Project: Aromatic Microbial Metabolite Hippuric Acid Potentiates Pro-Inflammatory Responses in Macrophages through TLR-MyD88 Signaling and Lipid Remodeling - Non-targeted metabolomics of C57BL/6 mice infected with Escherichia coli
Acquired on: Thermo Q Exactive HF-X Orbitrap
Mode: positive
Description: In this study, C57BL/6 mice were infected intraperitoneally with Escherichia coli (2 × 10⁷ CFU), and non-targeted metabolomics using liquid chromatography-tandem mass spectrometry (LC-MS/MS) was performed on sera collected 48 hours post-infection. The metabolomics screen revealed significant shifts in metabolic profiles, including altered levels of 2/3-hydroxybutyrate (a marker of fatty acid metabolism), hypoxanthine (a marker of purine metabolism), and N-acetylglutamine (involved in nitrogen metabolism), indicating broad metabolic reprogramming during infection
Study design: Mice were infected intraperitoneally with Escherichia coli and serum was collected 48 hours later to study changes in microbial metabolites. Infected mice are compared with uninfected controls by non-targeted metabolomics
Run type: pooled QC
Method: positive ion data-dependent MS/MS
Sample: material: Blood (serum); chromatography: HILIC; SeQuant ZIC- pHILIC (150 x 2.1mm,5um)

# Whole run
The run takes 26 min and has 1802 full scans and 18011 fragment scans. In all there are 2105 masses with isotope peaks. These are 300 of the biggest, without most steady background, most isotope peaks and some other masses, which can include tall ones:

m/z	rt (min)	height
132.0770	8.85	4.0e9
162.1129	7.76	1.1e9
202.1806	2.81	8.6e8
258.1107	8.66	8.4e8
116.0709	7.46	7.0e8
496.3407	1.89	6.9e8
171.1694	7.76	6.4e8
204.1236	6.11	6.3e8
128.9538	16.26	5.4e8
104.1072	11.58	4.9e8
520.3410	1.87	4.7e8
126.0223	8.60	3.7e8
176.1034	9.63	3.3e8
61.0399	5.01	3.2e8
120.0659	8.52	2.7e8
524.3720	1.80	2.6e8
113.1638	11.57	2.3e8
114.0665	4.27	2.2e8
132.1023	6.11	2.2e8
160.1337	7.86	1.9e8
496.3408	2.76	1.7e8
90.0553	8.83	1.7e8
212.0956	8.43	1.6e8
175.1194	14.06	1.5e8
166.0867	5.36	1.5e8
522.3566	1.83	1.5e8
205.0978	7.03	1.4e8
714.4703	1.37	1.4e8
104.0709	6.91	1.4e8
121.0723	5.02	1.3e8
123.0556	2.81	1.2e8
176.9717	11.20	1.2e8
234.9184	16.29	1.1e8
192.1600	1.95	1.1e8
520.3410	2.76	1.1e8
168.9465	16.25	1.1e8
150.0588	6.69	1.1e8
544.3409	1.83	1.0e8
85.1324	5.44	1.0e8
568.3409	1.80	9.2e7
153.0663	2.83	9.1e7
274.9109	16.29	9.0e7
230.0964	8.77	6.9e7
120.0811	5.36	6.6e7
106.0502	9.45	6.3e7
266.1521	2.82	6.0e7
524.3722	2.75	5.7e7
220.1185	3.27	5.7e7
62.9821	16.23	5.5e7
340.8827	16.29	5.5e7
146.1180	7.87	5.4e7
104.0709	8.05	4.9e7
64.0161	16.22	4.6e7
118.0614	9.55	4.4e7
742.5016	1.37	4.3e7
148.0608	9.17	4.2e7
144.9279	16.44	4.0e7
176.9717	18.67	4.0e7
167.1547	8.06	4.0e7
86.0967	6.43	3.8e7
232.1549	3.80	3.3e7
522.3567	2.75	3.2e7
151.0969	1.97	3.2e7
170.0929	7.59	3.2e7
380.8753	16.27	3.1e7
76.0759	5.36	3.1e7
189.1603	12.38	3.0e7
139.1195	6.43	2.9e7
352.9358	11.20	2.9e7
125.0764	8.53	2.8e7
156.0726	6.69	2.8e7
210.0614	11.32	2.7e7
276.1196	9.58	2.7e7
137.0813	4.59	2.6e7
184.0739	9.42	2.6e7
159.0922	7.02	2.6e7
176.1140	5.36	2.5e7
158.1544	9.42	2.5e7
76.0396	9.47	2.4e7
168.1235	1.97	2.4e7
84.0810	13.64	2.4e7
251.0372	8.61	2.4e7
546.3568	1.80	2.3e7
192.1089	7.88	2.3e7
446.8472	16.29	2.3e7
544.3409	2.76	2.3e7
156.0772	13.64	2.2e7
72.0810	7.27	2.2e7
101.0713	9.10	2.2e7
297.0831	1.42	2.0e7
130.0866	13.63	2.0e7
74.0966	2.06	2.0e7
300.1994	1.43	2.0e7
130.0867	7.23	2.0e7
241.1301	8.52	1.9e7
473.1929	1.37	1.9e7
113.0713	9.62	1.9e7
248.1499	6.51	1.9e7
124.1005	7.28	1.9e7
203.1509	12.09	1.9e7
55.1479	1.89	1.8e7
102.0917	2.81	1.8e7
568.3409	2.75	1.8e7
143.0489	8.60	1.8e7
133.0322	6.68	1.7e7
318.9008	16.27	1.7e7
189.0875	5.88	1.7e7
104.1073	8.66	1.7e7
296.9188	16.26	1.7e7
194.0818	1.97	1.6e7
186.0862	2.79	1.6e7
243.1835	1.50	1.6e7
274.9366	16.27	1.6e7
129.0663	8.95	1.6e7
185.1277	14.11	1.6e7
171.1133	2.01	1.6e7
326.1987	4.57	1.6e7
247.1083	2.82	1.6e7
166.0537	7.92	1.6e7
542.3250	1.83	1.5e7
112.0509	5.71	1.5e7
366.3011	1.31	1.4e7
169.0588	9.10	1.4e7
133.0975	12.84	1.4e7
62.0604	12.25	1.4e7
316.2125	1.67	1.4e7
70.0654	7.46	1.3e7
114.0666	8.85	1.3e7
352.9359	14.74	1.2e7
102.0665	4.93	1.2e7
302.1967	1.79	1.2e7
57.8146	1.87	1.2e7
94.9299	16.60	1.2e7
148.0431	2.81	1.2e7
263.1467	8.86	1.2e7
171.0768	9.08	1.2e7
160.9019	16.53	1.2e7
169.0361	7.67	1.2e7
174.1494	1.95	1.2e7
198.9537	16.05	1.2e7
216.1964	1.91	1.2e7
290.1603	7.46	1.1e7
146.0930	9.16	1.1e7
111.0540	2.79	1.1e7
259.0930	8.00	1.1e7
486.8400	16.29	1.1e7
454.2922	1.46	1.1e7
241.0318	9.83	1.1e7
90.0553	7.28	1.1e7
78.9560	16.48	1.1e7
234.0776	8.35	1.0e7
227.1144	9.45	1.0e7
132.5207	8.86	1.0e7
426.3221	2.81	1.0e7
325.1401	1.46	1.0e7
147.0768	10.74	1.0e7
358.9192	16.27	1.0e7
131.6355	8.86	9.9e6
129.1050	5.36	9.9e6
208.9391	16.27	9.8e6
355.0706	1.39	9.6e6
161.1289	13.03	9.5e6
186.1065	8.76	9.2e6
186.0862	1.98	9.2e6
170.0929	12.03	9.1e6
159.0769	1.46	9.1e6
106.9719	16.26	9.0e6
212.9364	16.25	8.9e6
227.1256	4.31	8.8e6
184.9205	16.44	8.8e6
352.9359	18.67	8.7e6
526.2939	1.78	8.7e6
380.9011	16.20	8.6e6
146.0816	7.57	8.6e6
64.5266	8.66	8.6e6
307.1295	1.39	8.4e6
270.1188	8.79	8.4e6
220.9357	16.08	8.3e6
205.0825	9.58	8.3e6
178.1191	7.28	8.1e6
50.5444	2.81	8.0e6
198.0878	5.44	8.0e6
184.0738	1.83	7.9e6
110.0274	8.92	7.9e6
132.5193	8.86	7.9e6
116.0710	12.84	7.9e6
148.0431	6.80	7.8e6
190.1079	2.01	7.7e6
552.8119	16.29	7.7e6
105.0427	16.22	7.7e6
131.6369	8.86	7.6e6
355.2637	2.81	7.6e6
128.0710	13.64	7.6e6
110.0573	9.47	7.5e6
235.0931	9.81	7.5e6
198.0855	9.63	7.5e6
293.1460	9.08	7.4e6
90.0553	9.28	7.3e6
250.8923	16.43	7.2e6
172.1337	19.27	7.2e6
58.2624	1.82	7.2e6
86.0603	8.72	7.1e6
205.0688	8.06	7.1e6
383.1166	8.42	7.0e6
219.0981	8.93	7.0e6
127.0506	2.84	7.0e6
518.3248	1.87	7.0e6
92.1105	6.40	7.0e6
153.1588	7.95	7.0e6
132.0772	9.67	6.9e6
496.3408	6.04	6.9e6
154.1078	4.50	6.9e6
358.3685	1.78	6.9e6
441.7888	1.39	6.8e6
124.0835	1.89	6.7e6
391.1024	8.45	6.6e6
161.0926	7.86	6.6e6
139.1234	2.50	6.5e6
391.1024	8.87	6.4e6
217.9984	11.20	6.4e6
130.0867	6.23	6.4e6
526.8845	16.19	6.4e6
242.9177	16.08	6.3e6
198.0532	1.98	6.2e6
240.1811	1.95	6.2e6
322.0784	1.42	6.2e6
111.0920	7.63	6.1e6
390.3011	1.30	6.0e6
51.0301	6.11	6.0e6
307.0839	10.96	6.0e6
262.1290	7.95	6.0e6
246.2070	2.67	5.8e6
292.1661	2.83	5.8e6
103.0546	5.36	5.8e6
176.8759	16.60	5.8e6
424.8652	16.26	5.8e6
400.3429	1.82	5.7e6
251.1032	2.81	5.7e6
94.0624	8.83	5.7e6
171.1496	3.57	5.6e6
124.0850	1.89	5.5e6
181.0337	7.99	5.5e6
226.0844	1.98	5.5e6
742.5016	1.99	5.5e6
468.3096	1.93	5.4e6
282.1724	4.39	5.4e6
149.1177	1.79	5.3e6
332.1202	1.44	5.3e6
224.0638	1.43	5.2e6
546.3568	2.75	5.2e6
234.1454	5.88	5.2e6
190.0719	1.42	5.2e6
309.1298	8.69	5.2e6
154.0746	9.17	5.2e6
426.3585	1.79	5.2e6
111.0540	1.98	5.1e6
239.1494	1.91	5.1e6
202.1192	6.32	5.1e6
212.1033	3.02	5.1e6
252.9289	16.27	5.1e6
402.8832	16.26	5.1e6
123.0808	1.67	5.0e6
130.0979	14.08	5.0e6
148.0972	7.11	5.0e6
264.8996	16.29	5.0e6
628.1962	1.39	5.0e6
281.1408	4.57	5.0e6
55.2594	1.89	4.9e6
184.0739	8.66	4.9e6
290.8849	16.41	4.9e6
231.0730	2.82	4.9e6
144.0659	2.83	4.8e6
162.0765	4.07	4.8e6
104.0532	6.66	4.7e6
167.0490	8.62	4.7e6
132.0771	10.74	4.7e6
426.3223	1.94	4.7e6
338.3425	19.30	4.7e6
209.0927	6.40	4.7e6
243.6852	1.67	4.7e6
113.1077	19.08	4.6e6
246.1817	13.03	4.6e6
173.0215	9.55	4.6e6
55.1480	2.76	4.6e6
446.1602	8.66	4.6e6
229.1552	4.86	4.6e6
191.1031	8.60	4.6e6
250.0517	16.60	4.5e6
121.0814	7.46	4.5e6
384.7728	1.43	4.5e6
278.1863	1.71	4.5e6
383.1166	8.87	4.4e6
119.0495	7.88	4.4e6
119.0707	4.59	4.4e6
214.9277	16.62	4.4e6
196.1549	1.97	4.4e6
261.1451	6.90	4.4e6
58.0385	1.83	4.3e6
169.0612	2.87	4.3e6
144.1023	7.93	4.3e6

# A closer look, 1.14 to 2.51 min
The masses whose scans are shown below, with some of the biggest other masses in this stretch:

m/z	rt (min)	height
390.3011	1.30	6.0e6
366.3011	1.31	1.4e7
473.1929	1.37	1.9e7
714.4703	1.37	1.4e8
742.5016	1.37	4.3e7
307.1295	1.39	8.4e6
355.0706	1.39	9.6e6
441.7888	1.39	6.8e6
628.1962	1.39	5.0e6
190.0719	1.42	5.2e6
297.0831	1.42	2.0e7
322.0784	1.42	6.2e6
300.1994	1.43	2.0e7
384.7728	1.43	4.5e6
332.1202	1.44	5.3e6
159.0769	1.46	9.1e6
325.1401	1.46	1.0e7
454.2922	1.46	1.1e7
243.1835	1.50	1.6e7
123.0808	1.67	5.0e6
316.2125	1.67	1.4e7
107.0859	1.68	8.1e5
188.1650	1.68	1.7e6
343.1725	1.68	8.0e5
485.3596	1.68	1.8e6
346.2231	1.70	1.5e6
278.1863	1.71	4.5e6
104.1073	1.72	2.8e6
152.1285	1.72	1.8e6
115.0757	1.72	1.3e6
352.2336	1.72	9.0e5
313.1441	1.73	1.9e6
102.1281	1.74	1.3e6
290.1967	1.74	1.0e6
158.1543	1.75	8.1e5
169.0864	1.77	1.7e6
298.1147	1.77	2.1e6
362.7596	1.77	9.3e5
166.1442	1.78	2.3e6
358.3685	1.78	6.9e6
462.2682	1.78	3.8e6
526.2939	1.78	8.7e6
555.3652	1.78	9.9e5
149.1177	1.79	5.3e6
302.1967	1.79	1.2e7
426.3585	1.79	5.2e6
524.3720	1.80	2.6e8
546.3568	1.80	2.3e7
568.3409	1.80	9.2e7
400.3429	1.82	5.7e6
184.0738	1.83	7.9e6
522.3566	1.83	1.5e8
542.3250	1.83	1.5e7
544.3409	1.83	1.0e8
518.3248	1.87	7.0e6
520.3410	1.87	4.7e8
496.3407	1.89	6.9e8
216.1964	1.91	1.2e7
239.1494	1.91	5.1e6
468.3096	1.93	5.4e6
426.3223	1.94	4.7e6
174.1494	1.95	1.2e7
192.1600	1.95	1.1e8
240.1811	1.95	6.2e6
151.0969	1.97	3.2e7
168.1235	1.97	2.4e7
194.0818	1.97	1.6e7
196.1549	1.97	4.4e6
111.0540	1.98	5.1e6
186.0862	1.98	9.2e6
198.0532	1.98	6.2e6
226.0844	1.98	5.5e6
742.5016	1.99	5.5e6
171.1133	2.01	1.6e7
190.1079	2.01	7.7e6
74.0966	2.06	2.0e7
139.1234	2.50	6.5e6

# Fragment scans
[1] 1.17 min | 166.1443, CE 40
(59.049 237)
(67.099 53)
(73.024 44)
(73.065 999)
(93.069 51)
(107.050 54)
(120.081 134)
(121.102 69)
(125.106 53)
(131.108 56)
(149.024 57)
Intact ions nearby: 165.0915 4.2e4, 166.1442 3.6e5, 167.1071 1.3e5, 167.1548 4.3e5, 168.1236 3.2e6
C7H20NO3+; most likely C7H16O3 as [M+NH4]+. No structure assigned. Estimated probability 0.89.
Peak assignments:
  59.049 = C3H7O+
  73.065 = C4H9O+
  131.108 = C7H15O2+ loss of H2O + NH3
Candidates for C7H16O3 [M+NH4]+, with the chance of each:
  0.09 1-(1-methoxypropan-2-yloxy)propan-2-ol, COCC(C)OCC(C)O
  0.04 1-(2-methoxypropoxy)propan-2-ol, COC(C)COCC(C)O
  0.04 2-(1-methoxypropan-2-yloxy)propan-1-ol, COCC(C)OC(C)CO
  0.03 1-ethoxy-2-(2-methoxyethoxy)ethane, CCOCCOCCOC
  0.80 not listed

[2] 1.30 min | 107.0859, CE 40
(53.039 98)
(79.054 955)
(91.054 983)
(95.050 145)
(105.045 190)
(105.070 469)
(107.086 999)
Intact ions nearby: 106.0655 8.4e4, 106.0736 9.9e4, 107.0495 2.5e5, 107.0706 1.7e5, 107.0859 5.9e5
Composition C8H11+; not identified further. Estimated probability 1.00.
Peak assignments:
  53.039 = C4H5+ loss of C4H6
  79.054 = C6H7+ loss of C2H4
  91.054 = C7H7+ loss of CH4
  107.086 = C8H11+ (precursor)

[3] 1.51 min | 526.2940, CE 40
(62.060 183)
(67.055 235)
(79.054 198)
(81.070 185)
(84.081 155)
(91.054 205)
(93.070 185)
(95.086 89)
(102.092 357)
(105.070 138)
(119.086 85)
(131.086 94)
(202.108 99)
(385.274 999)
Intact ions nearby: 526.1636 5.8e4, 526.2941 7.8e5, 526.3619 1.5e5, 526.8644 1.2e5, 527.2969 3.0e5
Lipid: LPE 22:6 (C27H44NO7P, [M+H]+). Double-bond position and branching are not determined.
Peak assignments:
  62.060 = C2H8NO+
  67.055 = C5H7+
  79.054 = C6H7+
  81.070 = C6H9+
  84.081 = C5H10N+
  91.054 = C7H7+
  93.070 = C7H9+
  95.086 = C7H11+
  102.092 = C5H12NO+
  105.070 = C8H9+
  119.086 = C9H11+
  131.086 = C10H11+
  202.108 = C9H16NO4+
  385.274 = C25H37O3+ loss of C2H8NO4P

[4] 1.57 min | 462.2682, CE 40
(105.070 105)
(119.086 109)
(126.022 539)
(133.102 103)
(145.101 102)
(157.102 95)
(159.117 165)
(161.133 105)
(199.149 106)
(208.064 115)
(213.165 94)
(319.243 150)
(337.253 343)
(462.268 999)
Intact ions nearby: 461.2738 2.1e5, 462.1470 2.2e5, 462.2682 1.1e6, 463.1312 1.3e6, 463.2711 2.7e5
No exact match. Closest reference: Taurocholic acid, CC(CCC(=O)NCCS(=O)(=O)O)C1CCC2C3C(O)CC4CC(O)CCC4(C)C3CC(O)C12C ([M+H-2H2O]+ 480.2778), shifted by -18.0106 (-H2O). Ion formula C26H40NO4S+. The formula is firmer than the structure.
Peak assignments:
  105.070 = C8H9+
  119.086 = C9H11+
  126.022 = C2H8NO3S+
  133.102 = C10H13+
  145.101 = C11H13+
  157.102 = C12H13+
  159.117 = C12H15+
  161.133 = C12H17+
  199.149 = C15H19+
  208.064 = C7H14NO4S+
  213.165 = C16H21+
  319.243 = C24H31+
  337.253 = C24H33O+ loss of C2H7NO3S
  462.268 = C26H40NO4S+ (precursor)

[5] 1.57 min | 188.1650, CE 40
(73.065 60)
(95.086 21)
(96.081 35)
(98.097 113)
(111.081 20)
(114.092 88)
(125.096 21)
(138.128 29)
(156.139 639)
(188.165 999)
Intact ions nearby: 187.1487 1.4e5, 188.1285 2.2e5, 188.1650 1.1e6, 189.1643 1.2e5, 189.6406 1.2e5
C10H22NO2+; most likely C10H21NO2 as [M+H]+. No structure assigned. Estimated probability 0.98.
Peak assignments:
  73.065 = C4H9O+ loss of C6H13NO
  96.081 = C6H10N+
  98.097 = C6H12N+ loss of C4H10O2
  114.092 = C6H12NO+ loss of C4H10O
  138.128 = C9H16N+
  156.139 = C9H18NO+ loss of CH4O
  188.165 = C10H22NO2+ (precursor)

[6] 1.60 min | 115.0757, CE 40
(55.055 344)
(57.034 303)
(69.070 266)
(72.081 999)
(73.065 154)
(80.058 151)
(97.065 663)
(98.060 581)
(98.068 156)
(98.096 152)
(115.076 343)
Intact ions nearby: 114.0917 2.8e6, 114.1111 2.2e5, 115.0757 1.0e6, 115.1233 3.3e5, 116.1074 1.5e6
C6H11O2+; most likely C6H10O2 as [M+H]+. No structure assigned.

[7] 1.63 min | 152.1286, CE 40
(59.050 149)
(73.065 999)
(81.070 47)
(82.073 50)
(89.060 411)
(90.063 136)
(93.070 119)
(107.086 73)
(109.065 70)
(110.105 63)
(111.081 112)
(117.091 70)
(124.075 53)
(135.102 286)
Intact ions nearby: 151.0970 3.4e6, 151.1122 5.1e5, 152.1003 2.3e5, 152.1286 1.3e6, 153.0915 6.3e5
Tentatively 2-(2-Ethoxyethoxy)ethanol, CCOCCOCCO (C6H14O3, [M+NH4]+). Estimated probability 0.63. Likely class: Organooxygen compounds.
Peak assignments:
  59.050 = C3H7O+
  73.065 = C4H9O+
  81.070 = C6H9+
  89.060 = C4H9O2+
  117.091 = C6H13O2+ loss of H2O + NH3
  135.102 = C6H15O3+ loss of NH3
Candidates for C6H14O3 [M+NH4]+, with the chance of each:
  0.63 2-(2-Ethoxyethoxy)ethanol, CCOCCOCCO
  0.37 not listed

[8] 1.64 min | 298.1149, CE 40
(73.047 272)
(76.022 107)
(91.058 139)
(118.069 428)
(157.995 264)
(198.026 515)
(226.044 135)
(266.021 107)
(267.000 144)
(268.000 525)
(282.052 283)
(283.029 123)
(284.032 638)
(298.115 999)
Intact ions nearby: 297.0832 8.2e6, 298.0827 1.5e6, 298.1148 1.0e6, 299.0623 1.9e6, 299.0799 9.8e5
No annotation. The spectrum may be mixed.

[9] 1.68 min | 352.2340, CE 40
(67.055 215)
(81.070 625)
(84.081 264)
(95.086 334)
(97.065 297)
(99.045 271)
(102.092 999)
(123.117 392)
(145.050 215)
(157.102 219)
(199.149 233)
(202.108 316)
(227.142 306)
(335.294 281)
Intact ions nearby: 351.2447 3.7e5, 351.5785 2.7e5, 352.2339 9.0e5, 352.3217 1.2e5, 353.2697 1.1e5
By mass alone: 145.050 C6H9O4+, 123.117 C9H15+, 102.092 C5H12NO+, 99.045 C5H7O2+, 97.065 C6H9O+, 95.086 C7H11+, 84.081 C5H10N+, 81.070 C6H9+, 67.055 C5H7+. Tentative formulas, best first: C16H34NO7+, score 0.50.

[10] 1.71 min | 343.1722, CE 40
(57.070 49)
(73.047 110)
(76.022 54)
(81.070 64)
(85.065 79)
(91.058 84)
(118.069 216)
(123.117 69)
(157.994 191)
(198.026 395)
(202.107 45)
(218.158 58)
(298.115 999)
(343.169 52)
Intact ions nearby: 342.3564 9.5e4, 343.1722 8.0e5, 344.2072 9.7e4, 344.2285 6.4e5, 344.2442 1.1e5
Mass differences fit C2H7N to 298.115. By mass alone: 123.117 C9H15+, 85.065 C5H9O+, 81.070 C6H9+.

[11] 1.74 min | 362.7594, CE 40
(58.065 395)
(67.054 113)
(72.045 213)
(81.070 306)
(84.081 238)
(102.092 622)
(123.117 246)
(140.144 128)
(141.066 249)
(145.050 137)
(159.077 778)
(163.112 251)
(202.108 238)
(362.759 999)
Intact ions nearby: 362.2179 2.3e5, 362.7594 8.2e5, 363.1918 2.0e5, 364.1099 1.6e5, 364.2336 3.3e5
By mass alone: 159.077 C6H11N2O3+, 141.066 C6H9N2O2+, 140.144 C9H18N+, 123.117 C9H15+, 102.092 C5H12NO+, 84.081 C5H10N+, 81.070 C6H9+, 72.045 C3H6NO+, 67.054 C5H7+, 58.065 C3H8N+.

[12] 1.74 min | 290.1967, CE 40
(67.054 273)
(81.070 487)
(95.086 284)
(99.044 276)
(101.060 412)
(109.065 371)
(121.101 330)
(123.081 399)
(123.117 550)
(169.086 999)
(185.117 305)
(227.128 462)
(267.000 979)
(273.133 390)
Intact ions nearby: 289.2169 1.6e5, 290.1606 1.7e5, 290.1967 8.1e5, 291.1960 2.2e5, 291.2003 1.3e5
Ion formula probably C14H28NO5+. The call may need more than this one scan. Estimated probability 0.78.
Peak assignments:
  67.054 = C5H7+
  81.070 = C6H9+
  95.086 = C7H11+ loss of C7H17NO5
  99.044 = C5H7O2+ loss of C9H21NO3
  101.060 = C5H9O2+ loss of C9H19NO3
  109.065 = C7H9O+
  121.101 = C9H13+
  123.081 = C8H11O+
  123.117 = C9H15+ loss of C5H13NO5
  185.117 = C10H17O3+ loss of C4H11NO2
  227.128 = C12H19O4+

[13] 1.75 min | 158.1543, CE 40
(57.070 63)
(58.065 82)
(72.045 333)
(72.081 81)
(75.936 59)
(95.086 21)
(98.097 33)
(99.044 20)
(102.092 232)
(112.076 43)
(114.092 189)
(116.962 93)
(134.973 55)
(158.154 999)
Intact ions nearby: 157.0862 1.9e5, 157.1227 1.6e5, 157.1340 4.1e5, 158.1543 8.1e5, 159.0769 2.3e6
C9H20NO+; most likely C9H19NO as [M+H]+. No structure assigned. Estimated probability 0.85.
Peak assignments:
  57.070 = C4H9+ loss of C5H11NO
  58.065 = C3H8N+ loss of C6H12O
  72.045 = C3H6NO+ loss of C6H14
  72.081 = C4H10N+ loss of C5H10O
  95.086 = C7H11+
  98.097 = C6H12N+ loss of C3H8O
  102.092 = C5H12NO+ loss of C4H8
  114.092 = C6H12NO+ loss of C3H8
  158.154 = C9H20NO+ (precursor)

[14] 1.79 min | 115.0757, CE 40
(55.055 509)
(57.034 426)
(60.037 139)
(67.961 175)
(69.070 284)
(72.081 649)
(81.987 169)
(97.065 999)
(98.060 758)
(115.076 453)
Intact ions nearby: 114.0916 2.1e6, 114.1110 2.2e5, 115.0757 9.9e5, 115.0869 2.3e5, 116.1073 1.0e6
Composition C6H11O2+; not identified further. This ion alone may not settle the call. Estimated probability 0.98.
Peak assignments:
  55.055 = C4H7+ loss of C2H4O2
  57.034 = C3H5O+ loss of C3H6O
  69.070 = C5H9+ loss of CH2O2
  97.065 = C6H9O+ loss of H2O
  115.076 = C6H11O2+ (precursor)

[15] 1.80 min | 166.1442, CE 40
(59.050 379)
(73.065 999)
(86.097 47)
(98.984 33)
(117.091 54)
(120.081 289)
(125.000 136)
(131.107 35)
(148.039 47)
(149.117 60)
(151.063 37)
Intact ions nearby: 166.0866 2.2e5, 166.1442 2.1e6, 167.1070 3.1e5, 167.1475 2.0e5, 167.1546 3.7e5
C7H20NO3+; most likely C7H16O3 as [M+NH4]+. No structure assigned. Estimated probability 0.96.
Peak assignments:
  59.050 = C3H7O+
  73.065 = C4H9O+
  117.091 = C6H13O2+
  149.117 = C7H17O3+ loss of NH3

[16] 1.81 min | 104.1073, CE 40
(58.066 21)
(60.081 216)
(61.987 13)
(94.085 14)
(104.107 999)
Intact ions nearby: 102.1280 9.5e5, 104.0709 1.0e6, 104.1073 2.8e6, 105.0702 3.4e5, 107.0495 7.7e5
[M]+ of C5H14NO, probably Choline, C[N+](C)(C)CCO. This scan alone may not settle the call. Estimated probability 0.87.
Peak assignments:
  58.066 = C3H8N+ dimethyliminium
  60.081 = C3H10N+ protonated trimethylamine
  104.107 = C5H14NO+ (precursor)
Candidates for C5H14NO [M]+, with the chance of each:
  0.87 Choline, C[N+](C)(C)CCO
  0.13 not listed

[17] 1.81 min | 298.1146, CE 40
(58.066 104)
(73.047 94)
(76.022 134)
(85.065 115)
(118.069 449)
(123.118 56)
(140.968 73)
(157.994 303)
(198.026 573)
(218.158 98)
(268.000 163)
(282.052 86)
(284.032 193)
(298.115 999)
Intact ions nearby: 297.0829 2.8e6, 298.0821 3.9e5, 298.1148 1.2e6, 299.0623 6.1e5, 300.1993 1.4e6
Mass differences fit SO3 to 218.158. By mass alone: 85.065 C5H9O+, 58.066 C3H8N+.

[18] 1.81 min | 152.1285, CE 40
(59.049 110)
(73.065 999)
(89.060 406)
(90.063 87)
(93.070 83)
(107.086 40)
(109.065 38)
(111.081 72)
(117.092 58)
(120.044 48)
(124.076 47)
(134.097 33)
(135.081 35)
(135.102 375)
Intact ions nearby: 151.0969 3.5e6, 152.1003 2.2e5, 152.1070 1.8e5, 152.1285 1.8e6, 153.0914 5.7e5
Tentatively 2-(2-Ethoxyethoxy)ethanol, CCOCCOCCO or a related isomer (C6H14O3, [M+NH4]+). Estimated probability 0.52. Likely class: Organooxygen compounds.
Peak assignments:
  59.049 = C3H7O+
  73.065 = C4H9O+
  89.060 = C4H9O2+
  117.092 = C6H13O2+ loss of H2O + NH3
  135.102 = C6H15O3+ loss of NH3
Candidates for C6H14O3 [M+NH4]+, with the chance of each:
  0.47 2-(2-Ethoxyethoxy)ethanol, CCOCCOCCO
  0.53 not listed

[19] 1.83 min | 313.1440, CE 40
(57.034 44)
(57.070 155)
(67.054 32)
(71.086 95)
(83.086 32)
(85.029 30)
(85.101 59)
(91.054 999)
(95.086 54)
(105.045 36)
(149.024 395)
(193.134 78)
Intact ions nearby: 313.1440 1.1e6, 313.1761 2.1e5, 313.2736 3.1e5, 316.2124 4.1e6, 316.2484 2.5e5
Benzyl butyl phthalate, CCCCOC(=O)c1ccccc1C(=O)OCc1ccccc1 or a close isomer (C19H20O4, [M+H]+). Estimated probability 0.90.
Peak assignments:
  57.034 = C3H5O+
  57.070 = C4H9+
  71.086 = C5H11+
  85.101 = C6H13+
  91.054 = C7H7+
  95.086 = C7H11+
  149.024 = C8H5O3+ loss of C11H16O

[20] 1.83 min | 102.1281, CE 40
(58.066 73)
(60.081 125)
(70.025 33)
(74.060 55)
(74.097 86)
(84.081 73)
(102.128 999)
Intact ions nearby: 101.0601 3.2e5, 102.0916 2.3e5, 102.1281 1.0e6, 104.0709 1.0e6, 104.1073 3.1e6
Composition C6H16N+; not identified further. Estimated probability 0.99.
Peak assignments:
  58.066 = C3H8N+ loss of C3H8
  60.081 = C3H10N+ loss of C3H6
  74.097 = C4H12N+ loss of C2H4
  102.128 = C6H16N+ (precursor)

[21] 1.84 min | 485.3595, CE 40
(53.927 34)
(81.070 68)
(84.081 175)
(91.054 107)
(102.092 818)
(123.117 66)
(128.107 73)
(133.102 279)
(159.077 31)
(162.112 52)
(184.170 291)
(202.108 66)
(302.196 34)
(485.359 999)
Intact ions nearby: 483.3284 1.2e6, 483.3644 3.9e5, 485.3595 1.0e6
C26H49N2O6+; most likely C26H48N2O6 as [M+H]+. No structure assigned. Estimated probability 0.94.
Peak assignments:
  81.070 = C6H9+
  84.081 = C5H10N+
  91.054 = C7H7+
  102.092 = C5H12NO+
  123.117 = C9H15+
  128.107 = C7H14NO+
  133.102 = C10H13+
  162.112 = C7H16NO3+
  184.170 = C11H22NO+
  202.108 = C9H16NO4+
  302.196 = C15H28NO5+ loss of C11H21NO
  485.359 = C26H49N2O6+ (precursor)
Candidates for C26H48N2O6 [M+H]+, with the chance of each:
  0.15 CC1(C)CC(OC(=O)CCC(=O)OC2CC(C)(C)N(CCO)C(C)(C)C2)CC(C)(C)N1CCO
  0.05 CC1(C)CC(O)CC(C)(C)N1CCOC(=O)CCC(=O)OCCN1C(C)(C)CC(O)CC1(C)C (in silico)
  0.80 not listed

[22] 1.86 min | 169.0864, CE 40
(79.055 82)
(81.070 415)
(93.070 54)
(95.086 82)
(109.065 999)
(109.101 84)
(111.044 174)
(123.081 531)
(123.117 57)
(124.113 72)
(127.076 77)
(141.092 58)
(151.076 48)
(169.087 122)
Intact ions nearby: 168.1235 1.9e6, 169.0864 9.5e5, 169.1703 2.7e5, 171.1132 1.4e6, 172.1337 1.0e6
C9H13O3+; most likely C9H12O3 as [M+H]+. No structure assigned. Estimated probability 0.81.
Peak assignments:
  79.055 = C6H7+ loss of C3H6O3
  81.070 = C6H9+ loss of C3H4O3
  93.070 = C7H9+ loss of C2H4O3
  95.086 = C7H11+ loss of C2H2O3
  109.065 = C7H9O+ loss of C2H4O2
  111.044 = C6H7O2+ loss of C3H6O
  123.081 = C8H11O+ loss of CH2O2
  127.076 = C7H11O2+ loss of C2H2O
  141.092 = C8H13O2+ loss of CO
  151.076 = C9H11O2+ loss of H2O
  169.087 = C9H13O3+ (precursor)
Candidates for C9H12O3 [M+H]+, with the chance of each:
  0.27 3-methyl-2-(3-oxobutyl)-2H-furan-5-one, CC(=O)CCC1OC(=O)C=C1C
  0.14 3,5-dimethyl-5-(2-oxopropyl)furan-2-one, CC(=O)CC1(C)C=C(C)C(=O)O1
  0.05 CC(=O)CCC1=C(C)COC1=O (in silico)
  0.54 not listed

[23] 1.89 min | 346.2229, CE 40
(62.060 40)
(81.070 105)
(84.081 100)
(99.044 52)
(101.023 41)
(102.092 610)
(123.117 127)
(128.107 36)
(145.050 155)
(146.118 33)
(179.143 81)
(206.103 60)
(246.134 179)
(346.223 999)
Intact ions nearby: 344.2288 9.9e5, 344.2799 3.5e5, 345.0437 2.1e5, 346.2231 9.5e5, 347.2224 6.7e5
C17H32NO6+; most likely C17H31NO6 as [M+H]+. No structure assigned. Estimated probability 0.91.
Peak assignments:
  62.060 = C2H8NO+
  81.070 = C6H9+
  84.081 = C5H10N+
  99.044 = C5H7O2+
  101.023 = C4H5O3+
  102.092 = C5H12NO+
  123.117 = C9H15+
  128.107 = C7H14NO+
  145.050 = C6H9O4+
  146.118 = C7H16NO2+
  179.143 = C12H19O+ loss of C5H13NO5
  206.103 = C8H16NO5+ loss of C9H16O
  246.134 = C11H20NO5+ loss of C6H12O
  346.223 = C17H32NO6+ (precursor)
Candidates for C17H31NO6 [M+H]+, with the chance of each:
  0.13 CC1(C)CC(O)CC(C)(C)N1CCOC(=O)CCC(=O)OCCO (in silico)
  0.87 not listed

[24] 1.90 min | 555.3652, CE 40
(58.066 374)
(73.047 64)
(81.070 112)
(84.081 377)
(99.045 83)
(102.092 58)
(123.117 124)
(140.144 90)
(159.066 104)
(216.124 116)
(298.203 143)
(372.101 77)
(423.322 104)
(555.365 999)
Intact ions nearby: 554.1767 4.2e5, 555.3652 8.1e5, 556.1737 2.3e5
C29H51N2O8+; most likely C29H50N2O8 as [M+H]+. No structure assigned. Estimated probability 0.85.
Peak assignments:
  58.066 = C3H8N+
  81.070 = C6H9+
  84.081 = C5H10N+
  99.045 = C5H7O2+
  102.092 = C5H12NO+
  123.117 = C9H15+
  140.144 = C9H18N+
  159.066 = C7H11O4+
  216.124 = C10H18NO4+
  298.203 = C16H28NO4+
  423.322 = C24H43N2O4+ loss of C5H8O4
  555.365 = C29H51N2O8+ (precursor)

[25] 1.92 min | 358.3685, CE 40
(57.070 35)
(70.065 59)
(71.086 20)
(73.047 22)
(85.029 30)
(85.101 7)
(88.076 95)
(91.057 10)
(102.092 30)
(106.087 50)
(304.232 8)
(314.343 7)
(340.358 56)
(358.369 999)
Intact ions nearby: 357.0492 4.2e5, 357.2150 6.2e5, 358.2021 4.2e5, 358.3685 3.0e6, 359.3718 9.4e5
Composition C22H48NO2+; not identified further. Estimated probability 1.00.
Peak assignments:
  57.070 = C4H9+
  71.086 = C5H11+
  85.101 = C6H13+
  314.343 = C20H44NO+ loss of C2H4O
  340.358 = C22H46NO+ loss of H2O
  358.369 = C22H48NO2+ (precursor)

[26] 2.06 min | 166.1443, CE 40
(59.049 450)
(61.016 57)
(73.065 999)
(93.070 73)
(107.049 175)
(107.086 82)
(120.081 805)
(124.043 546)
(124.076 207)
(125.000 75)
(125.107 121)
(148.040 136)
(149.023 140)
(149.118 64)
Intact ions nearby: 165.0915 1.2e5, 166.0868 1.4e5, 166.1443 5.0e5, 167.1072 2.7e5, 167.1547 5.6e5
C7H20NO3+; most likely C7H16O3 as [M+NH4]+. No structure assigned.

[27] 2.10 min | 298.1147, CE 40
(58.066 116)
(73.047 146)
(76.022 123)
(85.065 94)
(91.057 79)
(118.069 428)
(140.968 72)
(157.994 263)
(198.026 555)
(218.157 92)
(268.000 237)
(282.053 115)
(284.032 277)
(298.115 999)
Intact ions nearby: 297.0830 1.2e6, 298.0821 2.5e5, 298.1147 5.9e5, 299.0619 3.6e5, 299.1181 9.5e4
Mass differences fit SO3 to 218.157. By mass alone: 85.065 C5H9O+, 58.066 C3H8N+.

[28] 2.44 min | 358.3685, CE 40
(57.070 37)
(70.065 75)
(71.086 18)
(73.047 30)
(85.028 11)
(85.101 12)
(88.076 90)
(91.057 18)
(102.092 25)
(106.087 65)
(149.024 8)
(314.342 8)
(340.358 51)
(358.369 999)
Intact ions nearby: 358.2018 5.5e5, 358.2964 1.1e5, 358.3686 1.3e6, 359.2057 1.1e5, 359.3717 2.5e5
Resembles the [M+H]+ spectrum of Lauryldiethanolamine (CCCCCCCCCCCCN(CCO)CCO, m/z 274.2741); the precursor differs by +C6H12. So [M+H]+ of C22H47NO2. Probably C6H12 more (longer chain); the site is not known. Treat the relationship as a lead only.
Peak assignments:
  57.070 = C4H9+
  70.065 = C4H8N+
  71.086 = C5H11+
  85.101 = C6H13+
  88.076 = C4H10NO+
  102.092 = C5H12NO+
  106.087 = C4H12NO2+
  314.342 = C20H44NO+ loss of C2H4O
  340.358 = C22H46NO+ loss of H2O
  358.369 = C22H48NO2+ (precursor)

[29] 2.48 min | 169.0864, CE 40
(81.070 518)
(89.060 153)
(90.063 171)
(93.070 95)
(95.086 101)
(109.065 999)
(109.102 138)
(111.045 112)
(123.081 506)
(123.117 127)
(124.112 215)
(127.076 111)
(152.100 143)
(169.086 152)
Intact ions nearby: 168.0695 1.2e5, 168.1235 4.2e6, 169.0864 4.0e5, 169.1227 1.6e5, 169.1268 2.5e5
C9H13O3+; most likely C9H12O3 as [M+H]+. No structure assigned. Estimated probability 0.78. The spectrum may be mixed.
Peak assignments:
  81.070 = C6H9+ loss of C3H4O3
  89.060 = C4H9O2+ loss of C5H4O
  93.070 = C7H9+ loss of C2H4O3
  95.086 = C7H11+ loss of C2H2O3
  109.065 = C7H9O+ loss of C2H4O2
  111.045 = C6H7O2+ loss of C3H6O
  123.081 = C8H11O+ loss of CH2O2
  127.076 = C7H11O2+ loss of C2H2O
  169.086 = C9H13O3+ (precursor)
Candidates for C9H12O3 [M+H]+, with the chance of each:
  0.26 3-methyl-2-(3-oxobutyl)-2H-furan-5-one, CC(=O)CCC1OC(=O)C=C1C
  0.14 3,5-dimethyl-5-(2-oxopropyl)furan-2-one, CC(=O)CC1(C)C=C(C)C(=O)O1
  0.05 CC(=O)CCC1=C(C)COC1=O (in silico)
  0.55 not listed

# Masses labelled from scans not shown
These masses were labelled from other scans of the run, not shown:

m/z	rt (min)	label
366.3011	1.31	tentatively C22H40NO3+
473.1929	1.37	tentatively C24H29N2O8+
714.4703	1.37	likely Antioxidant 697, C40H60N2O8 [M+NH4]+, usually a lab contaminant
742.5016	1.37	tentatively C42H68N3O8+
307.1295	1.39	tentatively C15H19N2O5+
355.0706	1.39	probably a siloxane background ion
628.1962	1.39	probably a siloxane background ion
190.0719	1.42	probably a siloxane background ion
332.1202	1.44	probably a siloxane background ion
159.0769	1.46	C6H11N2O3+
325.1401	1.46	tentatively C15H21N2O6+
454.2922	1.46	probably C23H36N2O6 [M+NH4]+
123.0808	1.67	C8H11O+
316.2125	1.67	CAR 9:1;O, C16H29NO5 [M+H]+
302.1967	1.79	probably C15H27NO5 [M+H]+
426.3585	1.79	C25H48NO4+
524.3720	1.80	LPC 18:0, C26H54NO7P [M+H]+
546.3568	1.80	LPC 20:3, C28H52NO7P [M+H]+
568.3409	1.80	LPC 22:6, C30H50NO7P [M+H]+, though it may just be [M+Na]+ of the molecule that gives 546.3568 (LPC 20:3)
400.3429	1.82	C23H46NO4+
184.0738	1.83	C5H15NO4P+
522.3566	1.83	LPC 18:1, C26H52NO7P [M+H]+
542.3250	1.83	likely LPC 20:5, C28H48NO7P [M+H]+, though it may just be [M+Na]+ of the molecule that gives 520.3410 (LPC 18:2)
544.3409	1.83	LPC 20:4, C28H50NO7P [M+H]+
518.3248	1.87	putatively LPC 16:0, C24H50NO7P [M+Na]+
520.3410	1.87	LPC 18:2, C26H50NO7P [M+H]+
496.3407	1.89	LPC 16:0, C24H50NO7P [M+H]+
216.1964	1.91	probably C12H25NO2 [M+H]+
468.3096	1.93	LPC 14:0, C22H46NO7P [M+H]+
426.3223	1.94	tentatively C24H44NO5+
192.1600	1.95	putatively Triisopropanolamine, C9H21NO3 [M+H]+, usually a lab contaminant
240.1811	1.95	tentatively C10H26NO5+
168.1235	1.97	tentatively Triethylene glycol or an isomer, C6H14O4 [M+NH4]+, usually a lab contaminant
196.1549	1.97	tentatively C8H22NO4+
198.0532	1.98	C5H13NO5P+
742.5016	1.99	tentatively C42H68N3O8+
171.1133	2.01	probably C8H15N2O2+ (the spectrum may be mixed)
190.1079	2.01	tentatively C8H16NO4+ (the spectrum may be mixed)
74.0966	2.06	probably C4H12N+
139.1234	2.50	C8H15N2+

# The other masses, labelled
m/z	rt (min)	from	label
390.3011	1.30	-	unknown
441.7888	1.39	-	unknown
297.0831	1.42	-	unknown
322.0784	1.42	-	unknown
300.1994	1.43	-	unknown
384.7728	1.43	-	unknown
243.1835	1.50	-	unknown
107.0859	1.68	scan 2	C8H11+
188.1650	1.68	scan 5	probably C10H21NO2 [M+H]+
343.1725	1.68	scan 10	unknown
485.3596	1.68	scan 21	probably C26H48N2O6 [M+H]+
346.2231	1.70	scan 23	probably C17H31NO6 [M+H]+
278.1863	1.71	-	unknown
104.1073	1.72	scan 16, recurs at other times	likely Choline, C5H14NO [M]+ (perhaps background, or a peak's tail)
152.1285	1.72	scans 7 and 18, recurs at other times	tentatively 2-(2-Ethoxyethoxy)ethanol, C6H14O3 [M+NH4]+, usually a lab contaminant (perhaps background, or a peak's tail)
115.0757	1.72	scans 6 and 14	probably C6H10O2 [M+H]+
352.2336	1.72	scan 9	unknown
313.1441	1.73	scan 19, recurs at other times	Benzyl butyl phthalate or an isomer, C19H20O4 [M+H]+, usually a lab contaminant (perhaps background, or a peak's tail)
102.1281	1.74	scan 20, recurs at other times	C6H16N+ (perhaps background, or a peak's tail)
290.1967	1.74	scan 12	tentatively C14H28NO5+
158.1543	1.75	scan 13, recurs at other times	probably C9H19NO [M+H]+ (perhaps background, or a peak's tail)
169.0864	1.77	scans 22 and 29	probably C9H12O3 [M+H]+
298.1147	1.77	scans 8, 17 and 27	unknown
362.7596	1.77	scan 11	unknown
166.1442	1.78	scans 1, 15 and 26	probably C7H16O3 [M+NH4]+
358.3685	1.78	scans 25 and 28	probably C22H47NO2 [M+H]+
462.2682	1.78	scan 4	C26H40NO4S+
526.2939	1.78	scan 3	LPE 22:6, C27H44NO7P [M+H]+
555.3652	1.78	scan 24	probably C29H50N2O8 [M+H]+
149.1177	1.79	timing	probably [M+H]+ of the molecule that gives 166.1442 (C7H16O3)
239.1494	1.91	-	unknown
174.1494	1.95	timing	probably [M+H-H2O]+ of the molecule that gives 192.1600 (putatively Triisopropanolamine), usually a lab contaminant
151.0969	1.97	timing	probably [M+H]+ of the molecule that gives 168.1235 (tentatively Triethylene glycol or an isomer), usually a lab contaminant
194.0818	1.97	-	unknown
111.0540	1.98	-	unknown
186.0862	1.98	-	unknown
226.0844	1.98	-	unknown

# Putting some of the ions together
- At 1.78 min, 2 masses probably come from one molecule, C7H16O3: 166.1442 [M+NH4]+ and 149.1177 [M+H]+.
- At 1.95 min, 2 masses probably come from one molecule, putatively Triisopropanolamine (C9H21NO3), usually a lab contaminant: 192.1600 [M+H]+ and 174.1494 [M+H-H2O]+.
- At 1.97 min, 2 masses probably come from one molecule, tentatively Triethylene glycol or an isomer (C6H14O4), usually a lab contaminant: 168.1235 [M+NH4]+ and 151.0969 [M+H]+.